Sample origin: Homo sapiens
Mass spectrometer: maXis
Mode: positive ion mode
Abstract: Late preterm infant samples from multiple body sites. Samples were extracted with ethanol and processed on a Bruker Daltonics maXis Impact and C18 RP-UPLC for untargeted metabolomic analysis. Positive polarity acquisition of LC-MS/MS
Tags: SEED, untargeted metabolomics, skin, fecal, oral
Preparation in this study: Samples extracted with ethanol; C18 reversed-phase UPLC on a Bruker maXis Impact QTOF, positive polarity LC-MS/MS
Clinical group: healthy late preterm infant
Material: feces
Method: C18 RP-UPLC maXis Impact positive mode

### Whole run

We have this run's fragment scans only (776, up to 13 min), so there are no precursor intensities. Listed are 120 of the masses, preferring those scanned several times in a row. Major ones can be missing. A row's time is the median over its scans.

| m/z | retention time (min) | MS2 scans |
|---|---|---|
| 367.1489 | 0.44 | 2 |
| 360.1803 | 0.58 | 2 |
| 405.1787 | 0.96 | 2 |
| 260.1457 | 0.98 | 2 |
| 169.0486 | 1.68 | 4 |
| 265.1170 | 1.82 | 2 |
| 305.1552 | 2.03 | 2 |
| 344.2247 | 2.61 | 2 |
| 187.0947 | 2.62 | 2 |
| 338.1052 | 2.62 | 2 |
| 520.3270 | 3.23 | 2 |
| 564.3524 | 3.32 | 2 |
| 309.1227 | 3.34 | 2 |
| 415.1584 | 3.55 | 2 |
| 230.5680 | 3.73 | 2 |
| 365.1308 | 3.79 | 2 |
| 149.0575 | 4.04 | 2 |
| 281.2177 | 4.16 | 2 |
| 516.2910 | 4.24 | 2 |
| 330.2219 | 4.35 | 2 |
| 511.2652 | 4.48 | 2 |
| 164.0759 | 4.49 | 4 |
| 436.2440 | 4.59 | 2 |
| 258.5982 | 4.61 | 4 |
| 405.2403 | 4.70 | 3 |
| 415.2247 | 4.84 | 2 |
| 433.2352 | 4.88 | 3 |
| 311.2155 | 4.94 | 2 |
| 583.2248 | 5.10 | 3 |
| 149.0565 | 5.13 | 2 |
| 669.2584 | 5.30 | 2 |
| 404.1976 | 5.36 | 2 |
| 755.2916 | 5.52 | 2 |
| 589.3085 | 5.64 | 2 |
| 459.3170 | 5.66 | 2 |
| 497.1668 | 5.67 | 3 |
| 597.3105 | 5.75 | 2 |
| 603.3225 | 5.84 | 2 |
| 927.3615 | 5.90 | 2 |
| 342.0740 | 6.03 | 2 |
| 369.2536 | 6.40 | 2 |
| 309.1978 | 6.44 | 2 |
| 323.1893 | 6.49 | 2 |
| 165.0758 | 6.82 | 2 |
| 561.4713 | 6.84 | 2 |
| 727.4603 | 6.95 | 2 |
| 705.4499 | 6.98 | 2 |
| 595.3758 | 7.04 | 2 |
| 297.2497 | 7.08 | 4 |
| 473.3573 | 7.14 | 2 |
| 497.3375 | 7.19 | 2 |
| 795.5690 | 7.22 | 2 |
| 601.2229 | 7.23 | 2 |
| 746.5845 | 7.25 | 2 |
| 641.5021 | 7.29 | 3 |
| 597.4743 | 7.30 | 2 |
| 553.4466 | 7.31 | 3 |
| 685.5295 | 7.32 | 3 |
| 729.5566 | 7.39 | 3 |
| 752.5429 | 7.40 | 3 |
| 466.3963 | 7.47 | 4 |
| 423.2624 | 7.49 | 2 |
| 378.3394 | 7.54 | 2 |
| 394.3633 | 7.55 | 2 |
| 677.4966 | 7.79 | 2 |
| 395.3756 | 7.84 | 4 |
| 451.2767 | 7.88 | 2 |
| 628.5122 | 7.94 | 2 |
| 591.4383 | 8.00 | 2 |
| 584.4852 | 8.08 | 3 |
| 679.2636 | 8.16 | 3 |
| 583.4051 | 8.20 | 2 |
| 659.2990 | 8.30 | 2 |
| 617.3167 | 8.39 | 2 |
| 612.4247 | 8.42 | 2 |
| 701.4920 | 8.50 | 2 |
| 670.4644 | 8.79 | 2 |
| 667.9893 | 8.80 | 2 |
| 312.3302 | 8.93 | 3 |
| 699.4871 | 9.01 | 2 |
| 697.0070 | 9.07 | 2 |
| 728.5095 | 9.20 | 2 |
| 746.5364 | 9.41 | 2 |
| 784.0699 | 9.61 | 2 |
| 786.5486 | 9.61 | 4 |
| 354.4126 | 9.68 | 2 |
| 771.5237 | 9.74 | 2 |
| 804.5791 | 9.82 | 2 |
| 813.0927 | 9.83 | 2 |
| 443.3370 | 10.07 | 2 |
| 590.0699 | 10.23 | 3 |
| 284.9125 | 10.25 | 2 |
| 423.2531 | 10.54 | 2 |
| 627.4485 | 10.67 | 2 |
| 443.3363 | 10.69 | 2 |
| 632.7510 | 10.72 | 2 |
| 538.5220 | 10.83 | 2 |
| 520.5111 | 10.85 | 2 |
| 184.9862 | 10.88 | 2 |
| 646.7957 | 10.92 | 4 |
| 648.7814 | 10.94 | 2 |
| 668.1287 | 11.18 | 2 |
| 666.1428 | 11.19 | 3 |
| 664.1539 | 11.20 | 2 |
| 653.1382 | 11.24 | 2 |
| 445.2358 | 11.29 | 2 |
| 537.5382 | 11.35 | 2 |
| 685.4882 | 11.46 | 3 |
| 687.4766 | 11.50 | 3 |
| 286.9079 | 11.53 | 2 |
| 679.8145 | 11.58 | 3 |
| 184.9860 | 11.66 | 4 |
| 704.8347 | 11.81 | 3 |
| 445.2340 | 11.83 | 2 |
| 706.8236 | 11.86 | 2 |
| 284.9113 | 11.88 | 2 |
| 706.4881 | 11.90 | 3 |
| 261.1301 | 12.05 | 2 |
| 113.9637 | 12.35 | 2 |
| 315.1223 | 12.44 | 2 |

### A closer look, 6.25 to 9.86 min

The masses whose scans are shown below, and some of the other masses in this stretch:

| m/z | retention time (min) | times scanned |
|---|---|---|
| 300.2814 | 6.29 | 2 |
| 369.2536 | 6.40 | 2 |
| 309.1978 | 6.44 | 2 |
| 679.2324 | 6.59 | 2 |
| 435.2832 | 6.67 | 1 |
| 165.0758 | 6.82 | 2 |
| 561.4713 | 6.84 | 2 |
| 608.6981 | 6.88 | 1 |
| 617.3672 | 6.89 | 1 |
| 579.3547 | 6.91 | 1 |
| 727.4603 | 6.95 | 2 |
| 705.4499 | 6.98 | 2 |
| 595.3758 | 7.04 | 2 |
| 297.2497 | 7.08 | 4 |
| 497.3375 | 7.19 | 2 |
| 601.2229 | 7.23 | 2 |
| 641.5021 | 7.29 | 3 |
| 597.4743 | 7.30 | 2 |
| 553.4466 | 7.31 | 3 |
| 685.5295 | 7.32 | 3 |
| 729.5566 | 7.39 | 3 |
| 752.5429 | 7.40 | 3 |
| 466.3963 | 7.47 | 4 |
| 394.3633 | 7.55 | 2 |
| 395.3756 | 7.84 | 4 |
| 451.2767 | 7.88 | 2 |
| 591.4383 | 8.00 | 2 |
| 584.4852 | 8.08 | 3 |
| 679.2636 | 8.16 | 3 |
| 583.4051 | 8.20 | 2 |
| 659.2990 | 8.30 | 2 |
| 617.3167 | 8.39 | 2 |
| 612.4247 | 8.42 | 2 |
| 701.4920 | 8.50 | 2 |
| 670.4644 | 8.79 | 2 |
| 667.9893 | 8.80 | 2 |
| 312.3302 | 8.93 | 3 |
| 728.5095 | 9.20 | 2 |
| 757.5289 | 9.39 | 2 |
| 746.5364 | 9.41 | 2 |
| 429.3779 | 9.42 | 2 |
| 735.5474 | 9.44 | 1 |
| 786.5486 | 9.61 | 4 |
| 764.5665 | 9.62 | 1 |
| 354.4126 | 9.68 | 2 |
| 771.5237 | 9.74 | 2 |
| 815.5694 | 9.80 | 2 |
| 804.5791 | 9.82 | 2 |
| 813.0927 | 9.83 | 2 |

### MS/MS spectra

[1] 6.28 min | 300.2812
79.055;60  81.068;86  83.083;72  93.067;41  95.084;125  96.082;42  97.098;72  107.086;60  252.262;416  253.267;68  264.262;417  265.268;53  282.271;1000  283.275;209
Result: Precursor loses H2O to 282.271, 2 H2O to 264.262.

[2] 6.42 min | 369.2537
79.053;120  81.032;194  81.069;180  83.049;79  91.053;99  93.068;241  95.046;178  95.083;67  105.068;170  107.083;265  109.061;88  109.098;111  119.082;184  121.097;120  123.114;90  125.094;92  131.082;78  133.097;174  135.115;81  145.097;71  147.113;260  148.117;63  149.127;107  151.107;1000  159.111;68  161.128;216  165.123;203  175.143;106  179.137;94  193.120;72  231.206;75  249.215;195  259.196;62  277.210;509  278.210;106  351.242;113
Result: Precursor loses H2O to 351.242. By mass alone: 149.127 C6H17N2O2+.

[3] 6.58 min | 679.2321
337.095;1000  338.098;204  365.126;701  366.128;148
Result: Candidate ion formulas, none certain: C43H35O8+, score 0.12.

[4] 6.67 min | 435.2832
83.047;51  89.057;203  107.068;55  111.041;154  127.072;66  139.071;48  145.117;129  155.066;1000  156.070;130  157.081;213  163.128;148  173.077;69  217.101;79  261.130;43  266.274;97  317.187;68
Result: Best ion formula, uncertain: C22H40N2NaO5+. Another ion of the same compound would help confirm this.
Assigned peaks:
- 83.047 C3H8NaO+
- 127.072 C5H12NaO2+
- 139.071 C3H11N2O4+
- 155.066 C3H11N2O5+
- 173.077 C6H14NaO4+

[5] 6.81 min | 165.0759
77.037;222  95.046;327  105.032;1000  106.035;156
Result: Candidate ion formulas, none certain: C7H9N4O+, score 0.25.

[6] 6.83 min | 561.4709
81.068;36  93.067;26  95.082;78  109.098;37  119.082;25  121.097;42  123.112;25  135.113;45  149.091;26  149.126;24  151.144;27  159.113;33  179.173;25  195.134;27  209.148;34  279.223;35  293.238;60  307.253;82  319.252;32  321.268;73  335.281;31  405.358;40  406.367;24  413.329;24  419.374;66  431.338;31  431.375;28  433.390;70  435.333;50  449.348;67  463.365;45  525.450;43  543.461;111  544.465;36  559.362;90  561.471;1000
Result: Precursor loses H2O to 543.461, 2 H2O to 525.450. By mass alone: 149.091 C5H13N2O3+.

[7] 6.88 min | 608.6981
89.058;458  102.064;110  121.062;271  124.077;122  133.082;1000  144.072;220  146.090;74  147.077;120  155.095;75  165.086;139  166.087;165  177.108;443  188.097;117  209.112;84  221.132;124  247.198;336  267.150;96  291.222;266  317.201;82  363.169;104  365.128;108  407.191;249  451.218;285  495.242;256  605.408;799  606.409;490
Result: By mass alone: 124.077 C7H10NO+, 89.058 C4H9O2+.

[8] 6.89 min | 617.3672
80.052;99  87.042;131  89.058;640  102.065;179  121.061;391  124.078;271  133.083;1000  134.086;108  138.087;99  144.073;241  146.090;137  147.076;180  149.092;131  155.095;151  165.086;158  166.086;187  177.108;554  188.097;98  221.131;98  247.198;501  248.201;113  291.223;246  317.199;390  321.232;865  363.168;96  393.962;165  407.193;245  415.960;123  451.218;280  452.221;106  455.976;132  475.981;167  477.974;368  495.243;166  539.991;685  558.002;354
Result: By mass alone: 124.078 C7H10NO+, 87.042 C4H7O2+.

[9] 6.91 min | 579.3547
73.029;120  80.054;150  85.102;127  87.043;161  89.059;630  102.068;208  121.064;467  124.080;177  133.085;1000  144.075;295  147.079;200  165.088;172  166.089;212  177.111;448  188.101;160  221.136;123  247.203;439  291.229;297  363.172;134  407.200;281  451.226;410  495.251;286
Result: By mass alone: 89.059 C4H9O2+, 87.043 C4H7O2+, 85.102 C6H13+, 73.029 C3H5O2+.

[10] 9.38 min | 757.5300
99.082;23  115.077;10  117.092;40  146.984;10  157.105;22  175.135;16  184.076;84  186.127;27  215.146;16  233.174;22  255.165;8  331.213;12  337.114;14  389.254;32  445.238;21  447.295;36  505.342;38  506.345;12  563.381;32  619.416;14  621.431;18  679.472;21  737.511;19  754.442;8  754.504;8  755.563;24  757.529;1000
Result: Best ion formula, uncertain: C42H75N2NaO6P+. Another ion of the same compound would help confirm this.
Assigned peaks:
- 99.082 C6H11O+
- 117.092 C6H13O2+
- 146.984 C4H4O4P+
- 184.076 C12H10NO+
- 255.165 C11H24N2NaO3+
- 679.472 C36H69N2NaO6P+
- 757.529 C42H75N2NaO6P+ (precursor)

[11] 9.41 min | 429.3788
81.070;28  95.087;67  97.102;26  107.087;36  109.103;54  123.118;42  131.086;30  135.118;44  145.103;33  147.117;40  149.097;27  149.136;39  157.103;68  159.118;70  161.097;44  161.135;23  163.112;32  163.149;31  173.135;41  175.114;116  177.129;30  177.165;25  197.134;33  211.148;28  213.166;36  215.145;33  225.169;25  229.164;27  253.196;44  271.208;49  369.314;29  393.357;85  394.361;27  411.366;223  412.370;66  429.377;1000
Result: Tentatively CCC(CCC(C)C1CCC2C3C(=O)C=C4CC(O)CCC4(C)C3CCC12C)C(C)C or a related isomer (C29H48O2, [M+H]+). Likely class: Steroids and steroid derivatives.
Chance of each structure for C29H48O2 [M+H]+:
- CCC(CCC(C)C1CCC2C3C(=O)C=C4CC(O)CCC4(C)C3CCC12C)C(C)C, p=35%
- CCC(CCC(C)C1CCC2C3C(C=O)=C4CC(O)CCC4(C)C3CCC12C)C(C)C, p=7%
- Stigmastane-3,6-dione, CCC(CCC(C)C1CCC2C3CC(=O)C4CC(=O)CCC4(C)C3CCC12C)C(C)C, p=5%
- other, p=53%
Assigned peaks:
- 81.070 C6H9+
- 95.087 C7H11+
- 97.102 C7H13+
- 107.087 C8H11+
- 109.103 C8H13+
- 123.118 C9H15+
- 131.086 C10H11+
- 135.118 C10H15+
- 145.103 C11H13+
- 147.117 C11H15+
- 149.097 C10H13O+
- 159.118 C12H15+
- 161.097 C11H13O+
- 163.112 C11H15O+
- 163.149 C12H19+
- 175.114 C12H15O+
- 177.129 C12H17O+
- 177.165 C13H21+
- 197.134 C15H17+
- 211.148 C16H19+
- 213.166 C16H21+
- 215.145 C15H19O+
- 271.208 C19H27O+
- 369.314 C26H41O+
- 411.366 C29H47O+
- 429.377 C29H49O2+ (precursor)

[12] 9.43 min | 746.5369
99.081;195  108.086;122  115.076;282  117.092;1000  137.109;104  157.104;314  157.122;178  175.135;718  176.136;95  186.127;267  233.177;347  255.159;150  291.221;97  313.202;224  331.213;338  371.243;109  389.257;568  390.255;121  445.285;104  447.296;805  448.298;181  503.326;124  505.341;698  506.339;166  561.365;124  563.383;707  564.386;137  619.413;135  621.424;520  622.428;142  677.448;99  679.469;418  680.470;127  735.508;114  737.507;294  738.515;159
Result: By mass alone: 137.109 C8H13N2+.

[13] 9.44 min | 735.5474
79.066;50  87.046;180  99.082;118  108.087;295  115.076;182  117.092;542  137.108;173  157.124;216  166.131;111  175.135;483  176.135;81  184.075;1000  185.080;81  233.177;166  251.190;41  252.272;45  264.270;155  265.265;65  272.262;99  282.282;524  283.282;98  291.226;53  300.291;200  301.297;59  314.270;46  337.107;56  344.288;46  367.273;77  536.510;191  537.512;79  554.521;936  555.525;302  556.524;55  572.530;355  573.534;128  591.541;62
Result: Probably SM 37:6;O2, C42H75N2O6P, as [M+H]+.
Assigned peaks:
- 87.046 C4H7O2+
- 99.082 C6H11O+
- 115.076 C6H11O2+
- 117.092 C6H13O2+
- 157.124 C9H17O2+
- 264.270 C18H34N+
- 265.265 C17H33N2+
- 282.282 C18H36NO+
- 300.291 C18H38NO2+
- 314.270 C18H36NO3+

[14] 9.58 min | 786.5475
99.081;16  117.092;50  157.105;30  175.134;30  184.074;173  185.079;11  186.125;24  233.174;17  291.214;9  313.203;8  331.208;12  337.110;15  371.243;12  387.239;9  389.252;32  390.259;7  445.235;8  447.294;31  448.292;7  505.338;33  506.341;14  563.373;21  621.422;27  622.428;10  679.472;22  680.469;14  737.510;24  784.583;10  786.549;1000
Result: Best ion formula, uncertain: C44H78NNaO7P+. Another ion of the same compound would help confirm this.
Assigned peaks:
- 99.081 C6H11O+
- 117.092 C6H13O2+
- 175.134 C9H19O3+
- 186.125 C11H17NNa+
- 233.174 C12H25O4+
- 448.292 C24H44NNaO3P+
- 786.549 C44H78NNaO7P+ (precursor)

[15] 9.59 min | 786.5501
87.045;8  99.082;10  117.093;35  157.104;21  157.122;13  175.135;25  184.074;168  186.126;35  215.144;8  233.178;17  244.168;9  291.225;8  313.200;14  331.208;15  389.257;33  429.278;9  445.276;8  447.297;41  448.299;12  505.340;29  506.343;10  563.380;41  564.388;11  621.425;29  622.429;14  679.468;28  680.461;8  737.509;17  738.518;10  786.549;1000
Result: Best ion formula, uncertain: C44H78NNaO7P+. Another ion of the same compound would help confirm this.
Assigned peaks:
- 87.045 C4H7O2+
- 99.082 C6H11O+
- 117.093 C6H13O2+
- 157.122 C9H17O2+
- 215.144 C15H19O+
- 738.518 C43H74NNaO5P+
- 786.549 C44H78NNaO7P+ (precursor)

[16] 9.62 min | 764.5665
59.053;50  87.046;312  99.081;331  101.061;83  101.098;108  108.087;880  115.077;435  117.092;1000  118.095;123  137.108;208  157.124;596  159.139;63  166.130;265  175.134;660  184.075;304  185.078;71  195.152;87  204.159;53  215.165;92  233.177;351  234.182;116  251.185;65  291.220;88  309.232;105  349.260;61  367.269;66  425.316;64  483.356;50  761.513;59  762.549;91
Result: Tentatively the lipid PC O-36:6 (C44H78NO7P, [M+H]+). A better scan would help confirm this.
Assigned peaks:
- 99.081 C6H11O+
- 101.061 C5H9O2+
- 115.077 C6H11O2+
- 117.092 C6H13O2+
- 157.124 C9H17O2+
- 159.139 C9H19O2+
- 175.134 C9H19O3+
- 204.159 C10H22NO3+
- 215.165 C12H23O3+
- 233.177 C12H25O4+
- 425.316 C25H46O3P+

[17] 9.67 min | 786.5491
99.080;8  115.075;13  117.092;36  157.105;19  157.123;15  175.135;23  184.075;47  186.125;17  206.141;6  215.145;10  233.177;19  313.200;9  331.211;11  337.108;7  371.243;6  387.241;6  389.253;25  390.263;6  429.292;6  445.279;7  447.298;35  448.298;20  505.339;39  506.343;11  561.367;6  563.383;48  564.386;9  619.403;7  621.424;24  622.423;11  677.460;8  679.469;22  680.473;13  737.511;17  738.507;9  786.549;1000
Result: Appears at about the same time as scan 16, and together they fit one molecule, C44H78NO7P, as [M+H]+ there and [M+Na]+ here. That would make the ion C44H78NNaO7P+.
Assigned peaks:
- 99.080 C6H11O+
- 115.075 C6H11O2+
- 117.092 C6H13O2+
- 157.123 C9H17O2+
- 175.135 C9H19O3+
- 186.125 C11H17NNa+
- 206.141 C9H20NO4+
- 215.145 C15H19O+
- 619.403 C34H61NaO6P+
- 786.549 C44H78NNaO7P+ (precursor)

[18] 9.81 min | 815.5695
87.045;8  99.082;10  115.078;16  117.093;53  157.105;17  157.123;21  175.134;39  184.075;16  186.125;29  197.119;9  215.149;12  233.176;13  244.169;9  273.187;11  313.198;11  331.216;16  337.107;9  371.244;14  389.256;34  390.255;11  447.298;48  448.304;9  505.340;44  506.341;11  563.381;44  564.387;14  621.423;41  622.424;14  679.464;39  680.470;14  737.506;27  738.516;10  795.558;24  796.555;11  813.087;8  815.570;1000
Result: Precursor loses HF to 795.558. By mass alone: 117.093 C6H13O2+, 87.045 C4H7O2+.

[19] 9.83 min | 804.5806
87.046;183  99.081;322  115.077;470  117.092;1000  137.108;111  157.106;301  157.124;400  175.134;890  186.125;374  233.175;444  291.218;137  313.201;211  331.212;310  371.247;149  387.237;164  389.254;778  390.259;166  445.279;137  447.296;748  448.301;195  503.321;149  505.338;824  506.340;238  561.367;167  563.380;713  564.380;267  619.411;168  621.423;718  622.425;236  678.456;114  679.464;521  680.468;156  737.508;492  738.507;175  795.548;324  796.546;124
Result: By mass alone: 115.077 C6H11O2+, 87.046 C4H7O2+.

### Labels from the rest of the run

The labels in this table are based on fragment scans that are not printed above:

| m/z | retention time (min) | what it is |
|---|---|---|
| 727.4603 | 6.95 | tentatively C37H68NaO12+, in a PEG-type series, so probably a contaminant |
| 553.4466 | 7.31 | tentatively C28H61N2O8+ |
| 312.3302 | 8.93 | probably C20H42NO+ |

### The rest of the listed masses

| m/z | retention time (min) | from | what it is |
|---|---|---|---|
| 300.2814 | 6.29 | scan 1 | unknown |
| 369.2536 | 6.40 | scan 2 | unknown |
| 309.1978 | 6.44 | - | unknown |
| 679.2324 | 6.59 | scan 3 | unknown |
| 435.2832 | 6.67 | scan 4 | tentatively C22H40N2NaO5+ |
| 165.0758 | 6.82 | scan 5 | unknown |
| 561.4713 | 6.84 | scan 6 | unknown |
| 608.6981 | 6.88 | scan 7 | unknown |
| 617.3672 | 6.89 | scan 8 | unknown |
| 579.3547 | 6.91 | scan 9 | unknown |
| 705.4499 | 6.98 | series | likely a PEG-type polymer or detergent, in a series with steps of C2H4O |
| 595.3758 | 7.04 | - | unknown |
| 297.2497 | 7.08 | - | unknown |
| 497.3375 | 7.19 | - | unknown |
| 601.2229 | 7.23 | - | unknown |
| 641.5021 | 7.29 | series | likely a PEG-type polymer or detergent, in a series with steps of C2H4O |
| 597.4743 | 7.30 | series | likely a PEG-type polymer or detergent, in a series with steps of C2H4O |
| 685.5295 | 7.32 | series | likely a PEG-type polymer or detergent, in a series with steps of C2H4O |
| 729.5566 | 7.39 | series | likely a PEG-type polymer or detergent, in a series with steps of C2H4O |
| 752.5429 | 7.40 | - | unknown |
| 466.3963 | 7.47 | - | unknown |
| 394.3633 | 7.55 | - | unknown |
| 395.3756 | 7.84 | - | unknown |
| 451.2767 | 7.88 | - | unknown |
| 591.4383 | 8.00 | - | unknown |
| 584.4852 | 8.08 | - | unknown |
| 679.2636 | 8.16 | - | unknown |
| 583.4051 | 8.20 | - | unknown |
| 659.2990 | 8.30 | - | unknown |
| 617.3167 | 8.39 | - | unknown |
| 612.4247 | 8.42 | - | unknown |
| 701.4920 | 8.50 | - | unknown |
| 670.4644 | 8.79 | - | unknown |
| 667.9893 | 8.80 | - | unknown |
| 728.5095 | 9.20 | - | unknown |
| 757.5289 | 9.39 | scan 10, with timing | probably [M+Na]+ of the molecule that gives 735.5474 (likely SM 37:6;O2) |
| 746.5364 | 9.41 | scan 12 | unknown |
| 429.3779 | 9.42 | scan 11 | tentatively CCC(CCC(C)C1CCC2C3C(=O)C=C4CC(O)CCC4(C)C3CCC12C)C(C)C or an isomer, C29H48O2 [M+H]+ |
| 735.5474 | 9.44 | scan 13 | likely SM 37:6;O2, C42H75N2O6P [M+H]+ |
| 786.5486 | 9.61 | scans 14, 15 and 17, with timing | probably [M+Na]+ of the molecule that gives 764.5665 (tentatively PC O-36:6) |
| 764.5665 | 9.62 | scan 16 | tentatively PC O-36:6, C44H78NO7P [M+H]+ |
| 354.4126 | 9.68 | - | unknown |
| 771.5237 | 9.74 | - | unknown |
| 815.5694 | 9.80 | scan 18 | unknown |
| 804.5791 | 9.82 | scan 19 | unknown |
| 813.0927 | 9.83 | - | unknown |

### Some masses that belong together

- At 9.44 min, 2 masses probably come from one molecule, likely SM 37:6;O2 (C42H75N2O6P): 735.5474 [M+H]+ and 757.5289 [M+Na]+.
- At 9.62 min, 2 masses probably come from one molecule, tentatively PC O-36:6 (C44H78NO7P): 764.5665 [M+H]+ and 786.5486 [M+Na]+.